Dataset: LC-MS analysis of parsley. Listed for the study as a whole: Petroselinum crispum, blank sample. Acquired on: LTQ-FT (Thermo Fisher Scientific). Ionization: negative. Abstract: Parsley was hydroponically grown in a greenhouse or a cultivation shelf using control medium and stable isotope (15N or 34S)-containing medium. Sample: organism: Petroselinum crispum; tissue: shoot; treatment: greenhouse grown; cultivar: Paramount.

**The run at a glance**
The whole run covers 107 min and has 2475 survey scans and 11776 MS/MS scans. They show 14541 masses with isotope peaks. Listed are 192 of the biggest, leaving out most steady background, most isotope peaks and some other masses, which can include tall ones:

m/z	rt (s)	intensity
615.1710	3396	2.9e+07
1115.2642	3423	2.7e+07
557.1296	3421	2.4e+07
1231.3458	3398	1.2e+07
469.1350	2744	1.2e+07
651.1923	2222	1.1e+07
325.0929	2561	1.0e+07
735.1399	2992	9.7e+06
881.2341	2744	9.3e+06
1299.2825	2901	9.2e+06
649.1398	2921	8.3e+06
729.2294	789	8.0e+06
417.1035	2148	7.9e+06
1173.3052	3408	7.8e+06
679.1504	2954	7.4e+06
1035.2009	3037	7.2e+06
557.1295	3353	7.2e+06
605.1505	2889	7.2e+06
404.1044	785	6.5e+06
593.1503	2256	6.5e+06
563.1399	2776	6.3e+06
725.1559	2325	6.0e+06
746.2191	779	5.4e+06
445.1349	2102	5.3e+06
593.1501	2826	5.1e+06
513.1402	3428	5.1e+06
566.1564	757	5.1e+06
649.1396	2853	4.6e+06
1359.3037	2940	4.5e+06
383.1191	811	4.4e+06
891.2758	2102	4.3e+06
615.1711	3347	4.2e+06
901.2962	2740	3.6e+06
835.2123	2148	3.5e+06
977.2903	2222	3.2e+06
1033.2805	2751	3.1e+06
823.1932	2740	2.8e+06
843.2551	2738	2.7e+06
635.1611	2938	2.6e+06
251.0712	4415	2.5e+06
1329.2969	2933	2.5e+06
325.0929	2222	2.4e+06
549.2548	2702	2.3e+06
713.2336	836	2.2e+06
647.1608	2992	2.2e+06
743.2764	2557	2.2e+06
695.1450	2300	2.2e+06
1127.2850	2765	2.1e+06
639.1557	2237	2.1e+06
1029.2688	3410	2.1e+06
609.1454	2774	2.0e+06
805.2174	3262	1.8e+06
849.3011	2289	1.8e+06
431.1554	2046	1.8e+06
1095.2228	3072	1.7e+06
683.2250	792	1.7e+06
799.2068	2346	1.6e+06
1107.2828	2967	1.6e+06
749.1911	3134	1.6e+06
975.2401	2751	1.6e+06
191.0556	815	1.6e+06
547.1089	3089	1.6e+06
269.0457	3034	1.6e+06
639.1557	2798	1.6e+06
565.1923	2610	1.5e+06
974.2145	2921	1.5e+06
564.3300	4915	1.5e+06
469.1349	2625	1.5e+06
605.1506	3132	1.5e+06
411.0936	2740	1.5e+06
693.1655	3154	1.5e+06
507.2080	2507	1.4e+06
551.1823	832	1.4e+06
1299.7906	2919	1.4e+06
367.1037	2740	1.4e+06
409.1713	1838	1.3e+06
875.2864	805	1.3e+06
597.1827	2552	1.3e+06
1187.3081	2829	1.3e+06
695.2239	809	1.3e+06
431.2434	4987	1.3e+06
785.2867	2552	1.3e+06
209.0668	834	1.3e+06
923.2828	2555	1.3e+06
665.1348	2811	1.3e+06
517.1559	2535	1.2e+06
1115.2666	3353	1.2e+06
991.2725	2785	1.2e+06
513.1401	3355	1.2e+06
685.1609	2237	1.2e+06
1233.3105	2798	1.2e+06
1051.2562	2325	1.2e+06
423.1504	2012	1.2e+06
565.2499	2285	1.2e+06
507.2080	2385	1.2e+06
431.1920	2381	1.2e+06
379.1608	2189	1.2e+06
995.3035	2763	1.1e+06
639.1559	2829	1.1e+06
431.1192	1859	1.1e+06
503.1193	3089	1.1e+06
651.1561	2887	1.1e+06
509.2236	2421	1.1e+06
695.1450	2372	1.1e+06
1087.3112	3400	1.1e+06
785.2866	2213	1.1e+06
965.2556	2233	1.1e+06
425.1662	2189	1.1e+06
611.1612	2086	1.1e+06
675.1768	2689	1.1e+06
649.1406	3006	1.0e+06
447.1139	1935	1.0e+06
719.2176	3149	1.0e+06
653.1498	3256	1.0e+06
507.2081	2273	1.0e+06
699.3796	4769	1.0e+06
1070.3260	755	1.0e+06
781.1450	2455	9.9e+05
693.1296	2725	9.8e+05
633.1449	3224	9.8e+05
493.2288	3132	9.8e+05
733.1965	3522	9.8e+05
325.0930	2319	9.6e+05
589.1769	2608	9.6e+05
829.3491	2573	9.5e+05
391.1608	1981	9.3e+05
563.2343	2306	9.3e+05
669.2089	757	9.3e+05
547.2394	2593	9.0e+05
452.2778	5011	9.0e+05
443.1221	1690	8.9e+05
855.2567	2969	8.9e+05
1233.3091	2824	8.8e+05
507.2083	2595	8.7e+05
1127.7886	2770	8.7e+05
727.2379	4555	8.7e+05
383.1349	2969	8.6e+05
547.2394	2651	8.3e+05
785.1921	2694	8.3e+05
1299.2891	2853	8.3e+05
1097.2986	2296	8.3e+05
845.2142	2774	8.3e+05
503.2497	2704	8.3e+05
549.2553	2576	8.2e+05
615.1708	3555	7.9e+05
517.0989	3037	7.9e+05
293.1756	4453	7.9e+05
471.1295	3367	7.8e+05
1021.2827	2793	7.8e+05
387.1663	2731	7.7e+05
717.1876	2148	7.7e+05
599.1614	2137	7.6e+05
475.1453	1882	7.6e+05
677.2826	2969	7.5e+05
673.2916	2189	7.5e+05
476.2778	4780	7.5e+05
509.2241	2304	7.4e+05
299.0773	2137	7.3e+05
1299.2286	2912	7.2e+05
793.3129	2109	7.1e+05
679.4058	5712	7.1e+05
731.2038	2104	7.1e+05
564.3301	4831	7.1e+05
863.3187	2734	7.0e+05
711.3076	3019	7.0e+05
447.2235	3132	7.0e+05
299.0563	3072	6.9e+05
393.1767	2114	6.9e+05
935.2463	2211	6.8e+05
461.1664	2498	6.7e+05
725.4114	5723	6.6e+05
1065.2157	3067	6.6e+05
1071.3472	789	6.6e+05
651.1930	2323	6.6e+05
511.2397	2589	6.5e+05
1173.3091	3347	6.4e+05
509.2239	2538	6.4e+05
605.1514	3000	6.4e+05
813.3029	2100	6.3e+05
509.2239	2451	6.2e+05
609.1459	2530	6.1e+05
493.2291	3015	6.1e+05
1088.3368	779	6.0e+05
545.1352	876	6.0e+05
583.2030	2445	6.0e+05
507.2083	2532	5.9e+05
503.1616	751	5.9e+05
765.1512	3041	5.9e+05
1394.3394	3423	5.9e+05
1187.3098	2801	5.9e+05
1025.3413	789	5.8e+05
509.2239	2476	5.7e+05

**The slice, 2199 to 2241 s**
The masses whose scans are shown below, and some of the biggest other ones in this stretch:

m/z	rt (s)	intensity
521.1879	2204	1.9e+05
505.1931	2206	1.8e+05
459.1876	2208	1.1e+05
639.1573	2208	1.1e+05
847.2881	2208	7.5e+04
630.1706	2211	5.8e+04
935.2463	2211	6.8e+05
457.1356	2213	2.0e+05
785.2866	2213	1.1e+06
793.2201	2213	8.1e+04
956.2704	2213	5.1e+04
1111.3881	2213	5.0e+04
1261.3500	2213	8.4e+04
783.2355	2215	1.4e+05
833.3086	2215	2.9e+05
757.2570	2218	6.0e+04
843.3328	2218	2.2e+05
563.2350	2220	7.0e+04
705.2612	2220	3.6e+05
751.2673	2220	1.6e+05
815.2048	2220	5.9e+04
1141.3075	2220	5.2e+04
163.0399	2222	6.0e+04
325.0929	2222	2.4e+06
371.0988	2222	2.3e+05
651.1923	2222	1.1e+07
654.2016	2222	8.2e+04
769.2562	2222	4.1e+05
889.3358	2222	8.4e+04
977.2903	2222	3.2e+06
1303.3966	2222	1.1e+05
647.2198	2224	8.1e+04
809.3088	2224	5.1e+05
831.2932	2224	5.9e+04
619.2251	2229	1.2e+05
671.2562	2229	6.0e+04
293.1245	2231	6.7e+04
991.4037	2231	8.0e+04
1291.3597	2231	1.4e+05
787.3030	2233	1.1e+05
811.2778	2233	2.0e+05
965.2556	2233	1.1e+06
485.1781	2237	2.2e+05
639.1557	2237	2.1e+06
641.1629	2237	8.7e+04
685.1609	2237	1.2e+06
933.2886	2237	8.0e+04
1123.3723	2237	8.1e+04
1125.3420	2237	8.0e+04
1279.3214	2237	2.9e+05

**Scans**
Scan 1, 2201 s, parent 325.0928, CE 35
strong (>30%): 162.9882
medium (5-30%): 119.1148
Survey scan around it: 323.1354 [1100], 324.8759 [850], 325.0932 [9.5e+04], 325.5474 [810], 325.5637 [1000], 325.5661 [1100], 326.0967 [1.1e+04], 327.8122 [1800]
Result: Tentative composition C15H17O8-. A better scan would help confirm this. Confidence 0.83.
Peak assignments: 162.9882 = C4H3O7- (C11H14O lost)

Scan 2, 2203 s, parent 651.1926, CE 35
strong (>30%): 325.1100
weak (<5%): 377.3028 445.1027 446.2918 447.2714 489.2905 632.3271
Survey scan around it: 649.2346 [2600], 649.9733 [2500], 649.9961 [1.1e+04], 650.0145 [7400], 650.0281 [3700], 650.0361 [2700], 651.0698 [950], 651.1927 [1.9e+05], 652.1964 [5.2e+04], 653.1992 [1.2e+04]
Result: Tentative composition C30H35O16-. A better scan would help confirm this.

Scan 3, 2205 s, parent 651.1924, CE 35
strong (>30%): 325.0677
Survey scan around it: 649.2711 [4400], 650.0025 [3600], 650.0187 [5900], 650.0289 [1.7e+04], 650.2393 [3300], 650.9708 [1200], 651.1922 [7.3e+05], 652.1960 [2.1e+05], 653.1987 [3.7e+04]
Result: Tentative composition C30H35O16-. A better scan would help confirm this.

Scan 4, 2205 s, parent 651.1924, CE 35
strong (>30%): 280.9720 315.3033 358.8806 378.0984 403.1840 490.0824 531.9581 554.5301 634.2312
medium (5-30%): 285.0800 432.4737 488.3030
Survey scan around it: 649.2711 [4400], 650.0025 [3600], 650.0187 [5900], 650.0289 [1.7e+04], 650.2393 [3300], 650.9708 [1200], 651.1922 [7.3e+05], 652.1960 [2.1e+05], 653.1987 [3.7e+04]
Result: The ion is C30H35O16-. A better scan would help confirm this. Much of the strong signal is not assigned to this ion.

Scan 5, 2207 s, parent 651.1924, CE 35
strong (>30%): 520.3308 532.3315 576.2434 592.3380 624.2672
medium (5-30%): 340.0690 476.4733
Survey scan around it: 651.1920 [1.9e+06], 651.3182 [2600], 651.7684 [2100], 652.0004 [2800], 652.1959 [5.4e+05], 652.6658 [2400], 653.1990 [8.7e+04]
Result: Tentative composition C30H35O16-. A better scan would help confirm this. Much of the strong signal is not assigned to this ion.

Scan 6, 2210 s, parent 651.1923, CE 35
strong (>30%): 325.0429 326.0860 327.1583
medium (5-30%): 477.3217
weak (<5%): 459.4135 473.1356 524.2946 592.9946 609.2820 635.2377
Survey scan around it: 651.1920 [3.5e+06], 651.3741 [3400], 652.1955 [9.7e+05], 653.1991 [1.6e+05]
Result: Tentative composition C30H35O16-.

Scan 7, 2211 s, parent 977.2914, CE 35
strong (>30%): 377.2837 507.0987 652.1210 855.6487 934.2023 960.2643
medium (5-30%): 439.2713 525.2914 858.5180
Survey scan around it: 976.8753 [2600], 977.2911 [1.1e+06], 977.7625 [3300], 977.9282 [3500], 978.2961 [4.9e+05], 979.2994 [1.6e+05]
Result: Tentative composition C45H53O24-. A better scan would help confirm this. Much of the strong signal is not assigned to this ion.

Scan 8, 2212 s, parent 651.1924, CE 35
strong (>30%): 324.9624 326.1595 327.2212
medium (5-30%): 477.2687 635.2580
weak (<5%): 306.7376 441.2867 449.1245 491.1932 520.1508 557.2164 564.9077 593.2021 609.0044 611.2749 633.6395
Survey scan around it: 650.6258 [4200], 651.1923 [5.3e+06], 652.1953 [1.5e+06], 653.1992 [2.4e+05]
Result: Tentative composition C30H35O16-. A better scan would help confirm this. Much of the strong signal is not assigned to this ion.

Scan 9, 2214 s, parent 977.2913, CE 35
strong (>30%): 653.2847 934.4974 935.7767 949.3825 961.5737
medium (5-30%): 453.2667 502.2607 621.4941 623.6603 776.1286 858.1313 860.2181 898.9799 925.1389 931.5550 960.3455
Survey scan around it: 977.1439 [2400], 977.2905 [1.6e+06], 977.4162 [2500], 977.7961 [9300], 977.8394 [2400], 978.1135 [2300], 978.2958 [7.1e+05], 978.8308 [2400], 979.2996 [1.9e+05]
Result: Tentative composition C45H53O24-. A better scan would help confirm this. Much of the strong signal is not assigned to this ion.

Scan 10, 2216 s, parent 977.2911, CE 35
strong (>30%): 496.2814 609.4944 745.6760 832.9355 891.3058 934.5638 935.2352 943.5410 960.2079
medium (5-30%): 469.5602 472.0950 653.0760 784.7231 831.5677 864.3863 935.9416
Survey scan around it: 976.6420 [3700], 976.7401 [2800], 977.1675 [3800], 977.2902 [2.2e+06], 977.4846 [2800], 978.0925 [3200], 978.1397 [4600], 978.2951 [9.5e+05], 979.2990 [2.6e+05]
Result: Tentative composition C45H53O24-. A better scan would help confirm this. Much of the strong signal is not assigned to this ion.

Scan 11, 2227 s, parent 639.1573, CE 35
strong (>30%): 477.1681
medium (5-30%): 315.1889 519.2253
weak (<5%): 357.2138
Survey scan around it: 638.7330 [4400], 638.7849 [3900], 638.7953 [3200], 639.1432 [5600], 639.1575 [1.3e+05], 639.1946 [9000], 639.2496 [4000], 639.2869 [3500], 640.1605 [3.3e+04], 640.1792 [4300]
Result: Tentative composition C28H31O17-. Another ion of the same compound would help confirm this. Much of the strong signal is not assigned to this ion.

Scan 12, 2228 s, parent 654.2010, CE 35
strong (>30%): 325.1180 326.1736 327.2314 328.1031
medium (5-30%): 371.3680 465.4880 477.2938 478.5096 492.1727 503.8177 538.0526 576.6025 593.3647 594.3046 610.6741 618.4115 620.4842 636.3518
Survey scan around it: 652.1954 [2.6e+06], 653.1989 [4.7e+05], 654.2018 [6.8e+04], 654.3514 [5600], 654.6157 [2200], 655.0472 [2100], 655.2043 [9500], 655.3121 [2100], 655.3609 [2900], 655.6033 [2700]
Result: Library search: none. Ranked ion formulas (unconfirmed): C22H41NO19P-, score 0.38.

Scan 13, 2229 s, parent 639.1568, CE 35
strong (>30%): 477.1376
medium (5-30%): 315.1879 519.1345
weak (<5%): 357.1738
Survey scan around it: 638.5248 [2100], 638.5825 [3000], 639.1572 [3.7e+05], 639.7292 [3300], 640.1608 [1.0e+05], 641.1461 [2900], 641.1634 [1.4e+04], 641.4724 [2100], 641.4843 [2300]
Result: Tentative composition C28H31O17-. A better scan would help confirm this.

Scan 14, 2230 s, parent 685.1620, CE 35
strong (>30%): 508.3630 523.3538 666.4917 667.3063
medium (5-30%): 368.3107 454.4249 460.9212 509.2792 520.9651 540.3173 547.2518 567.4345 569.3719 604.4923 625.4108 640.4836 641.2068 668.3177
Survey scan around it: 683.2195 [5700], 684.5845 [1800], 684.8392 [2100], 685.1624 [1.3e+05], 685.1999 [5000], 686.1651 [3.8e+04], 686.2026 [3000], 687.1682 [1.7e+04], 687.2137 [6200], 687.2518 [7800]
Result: Appears at about the same time as scan 11, and together they fit one molecule, C28H32O17, as [M-H]- there and [M+HCOO]- here. So this ion is probably C29H33O19-.

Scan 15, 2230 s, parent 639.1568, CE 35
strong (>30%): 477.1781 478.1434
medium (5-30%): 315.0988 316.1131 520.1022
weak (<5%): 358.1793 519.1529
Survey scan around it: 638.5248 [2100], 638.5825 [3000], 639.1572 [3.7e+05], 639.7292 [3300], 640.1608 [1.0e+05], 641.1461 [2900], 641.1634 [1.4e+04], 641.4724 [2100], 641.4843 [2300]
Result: Tentative composition C28H31O17-. Another ion of the same compound would help confirm this.

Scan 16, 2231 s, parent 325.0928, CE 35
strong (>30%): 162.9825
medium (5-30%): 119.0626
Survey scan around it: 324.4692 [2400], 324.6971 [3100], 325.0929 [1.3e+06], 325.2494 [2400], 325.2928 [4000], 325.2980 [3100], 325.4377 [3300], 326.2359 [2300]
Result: Tentative composition C15H17O8-. A better scan would help confirm this. Much of the strong signal is not assigned to this ion.

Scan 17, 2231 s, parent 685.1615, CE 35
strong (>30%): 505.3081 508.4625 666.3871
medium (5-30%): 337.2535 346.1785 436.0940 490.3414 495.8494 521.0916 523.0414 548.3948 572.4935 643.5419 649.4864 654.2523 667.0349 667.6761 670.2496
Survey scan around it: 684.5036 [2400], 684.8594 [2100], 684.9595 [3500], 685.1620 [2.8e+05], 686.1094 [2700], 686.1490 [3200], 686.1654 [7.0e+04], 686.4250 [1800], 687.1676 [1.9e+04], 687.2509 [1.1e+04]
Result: Comes out with scan 11, and the two masses fit one molecule, C28H32O17, as [M-H]- there and [M+HCOO]- here. So this ion is probably C29H33O19-.

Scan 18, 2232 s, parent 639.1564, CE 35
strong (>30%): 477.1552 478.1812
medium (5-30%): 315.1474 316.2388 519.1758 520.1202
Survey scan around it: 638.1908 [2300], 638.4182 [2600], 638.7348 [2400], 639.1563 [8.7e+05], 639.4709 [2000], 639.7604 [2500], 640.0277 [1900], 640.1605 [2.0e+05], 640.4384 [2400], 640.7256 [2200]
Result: Tentative composition C28H31O17-. Another ion of the same compound would help confirm this.

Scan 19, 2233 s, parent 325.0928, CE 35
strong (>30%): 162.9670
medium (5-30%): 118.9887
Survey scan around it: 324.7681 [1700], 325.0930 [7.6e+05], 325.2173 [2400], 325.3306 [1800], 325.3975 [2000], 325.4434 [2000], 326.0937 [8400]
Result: Tentative composition C15H17O8-. A better scan would help confirm this. Much of the strong signal is not assigned to this ion.

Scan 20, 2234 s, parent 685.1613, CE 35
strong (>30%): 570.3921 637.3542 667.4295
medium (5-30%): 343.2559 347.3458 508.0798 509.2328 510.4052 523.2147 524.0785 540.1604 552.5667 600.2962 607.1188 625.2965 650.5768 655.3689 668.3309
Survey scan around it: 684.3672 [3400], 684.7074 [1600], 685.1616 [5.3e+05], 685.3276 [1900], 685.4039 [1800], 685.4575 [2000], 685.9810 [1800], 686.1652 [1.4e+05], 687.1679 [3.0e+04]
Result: Comes out with scan 11, and the two masses fit one molecule, C28H32O17, as [M-H]- there and [M+HCOO]- here. That would make the ion C29H33O19-.

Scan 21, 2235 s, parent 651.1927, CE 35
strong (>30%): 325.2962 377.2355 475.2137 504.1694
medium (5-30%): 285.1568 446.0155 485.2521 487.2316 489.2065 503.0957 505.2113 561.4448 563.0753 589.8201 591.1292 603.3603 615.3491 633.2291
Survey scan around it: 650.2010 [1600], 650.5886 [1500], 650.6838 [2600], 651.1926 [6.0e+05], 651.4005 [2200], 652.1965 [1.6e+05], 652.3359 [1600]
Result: Tentative composition C30H35O16-. A better scan would help confirm this. Much of the strong signal is not assigned to this ion.

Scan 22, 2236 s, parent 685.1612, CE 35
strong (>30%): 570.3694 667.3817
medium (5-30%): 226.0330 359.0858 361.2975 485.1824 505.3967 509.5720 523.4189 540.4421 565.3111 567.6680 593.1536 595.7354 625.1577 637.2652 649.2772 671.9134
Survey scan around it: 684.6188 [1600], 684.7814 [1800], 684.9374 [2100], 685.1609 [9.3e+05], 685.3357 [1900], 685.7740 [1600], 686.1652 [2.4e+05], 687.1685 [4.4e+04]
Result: Comes out with scan 11, and the two masses fit one molecule, C28H32O17, as [M-H]- there and [M+HCOO]- here. That would make the ion C29H33O19-.

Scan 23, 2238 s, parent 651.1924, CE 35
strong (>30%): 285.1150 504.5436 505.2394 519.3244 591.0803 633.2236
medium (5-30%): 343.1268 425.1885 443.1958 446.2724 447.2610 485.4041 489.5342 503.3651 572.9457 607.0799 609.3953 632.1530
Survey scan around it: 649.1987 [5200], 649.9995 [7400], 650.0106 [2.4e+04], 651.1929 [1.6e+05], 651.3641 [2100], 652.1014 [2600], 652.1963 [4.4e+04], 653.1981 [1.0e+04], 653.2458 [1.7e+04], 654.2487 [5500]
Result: Tentative composition C30H35O16-. A better scan would help confirm this. Much of the strong signal is not assigned to this ion.

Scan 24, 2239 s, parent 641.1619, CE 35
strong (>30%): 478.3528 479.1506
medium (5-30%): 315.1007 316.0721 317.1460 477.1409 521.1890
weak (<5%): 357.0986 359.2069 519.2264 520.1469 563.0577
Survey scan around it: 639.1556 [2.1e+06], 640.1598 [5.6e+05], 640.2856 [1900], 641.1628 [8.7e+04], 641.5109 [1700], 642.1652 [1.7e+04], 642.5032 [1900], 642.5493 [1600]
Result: Tentative composition C28H31O17-. What was isolated is the M+2 isotope of that ion.

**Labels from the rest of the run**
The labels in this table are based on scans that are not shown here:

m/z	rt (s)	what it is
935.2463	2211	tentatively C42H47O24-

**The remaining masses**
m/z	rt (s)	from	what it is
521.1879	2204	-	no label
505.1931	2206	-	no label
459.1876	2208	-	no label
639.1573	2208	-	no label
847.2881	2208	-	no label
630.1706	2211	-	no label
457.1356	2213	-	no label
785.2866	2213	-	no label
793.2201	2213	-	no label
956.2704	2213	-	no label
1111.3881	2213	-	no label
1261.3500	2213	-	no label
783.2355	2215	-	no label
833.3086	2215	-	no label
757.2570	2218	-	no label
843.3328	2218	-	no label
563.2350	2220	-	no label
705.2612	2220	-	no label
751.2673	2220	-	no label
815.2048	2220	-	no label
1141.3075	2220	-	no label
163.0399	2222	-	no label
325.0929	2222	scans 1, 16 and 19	tentatively C15H17O8-
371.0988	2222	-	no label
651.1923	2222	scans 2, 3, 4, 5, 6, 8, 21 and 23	tentatively C30H35O16-
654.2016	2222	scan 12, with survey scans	probably an isotope peak of 651.1923
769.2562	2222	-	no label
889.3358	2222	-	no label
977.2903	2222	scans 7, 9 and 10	tentatively C45H53O24- (the spectrum may be mixed)
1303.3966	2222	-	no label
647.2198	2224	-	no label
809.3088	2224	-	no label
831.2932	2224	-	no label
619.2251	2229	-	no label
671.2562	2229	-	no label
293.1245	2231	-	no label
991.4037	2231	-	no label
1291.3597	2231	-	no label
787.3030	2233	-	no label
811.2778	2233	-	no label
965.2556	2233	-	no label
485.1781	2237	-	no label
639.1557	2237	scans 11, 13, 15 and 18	tentatively C28H31O17- (the spectrum may be mixed), which with 685.1609 and 1279.3214 fits [M-H]- of C28H32O17
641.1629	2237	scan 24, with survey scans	probably an isotope peak of 639.1557
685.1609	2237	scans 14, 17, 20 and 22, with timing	probably [M+HCOO]- of the molecule that gives 639.1557 (tentatively C28H32O17)
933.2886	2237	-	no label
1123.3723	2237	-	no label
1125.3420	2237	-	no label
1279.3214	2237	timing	probably [2M-H]- of the molecule that gives 639.1557 (tentatively C28H32O17)

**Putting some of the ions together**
- At 2237 s, 3 masses probably come from one molecule, C28H32O17: 639.1557 [M-H]-, 685.1609 [M+HCOO]- and 1279.3214 [2M-H]-.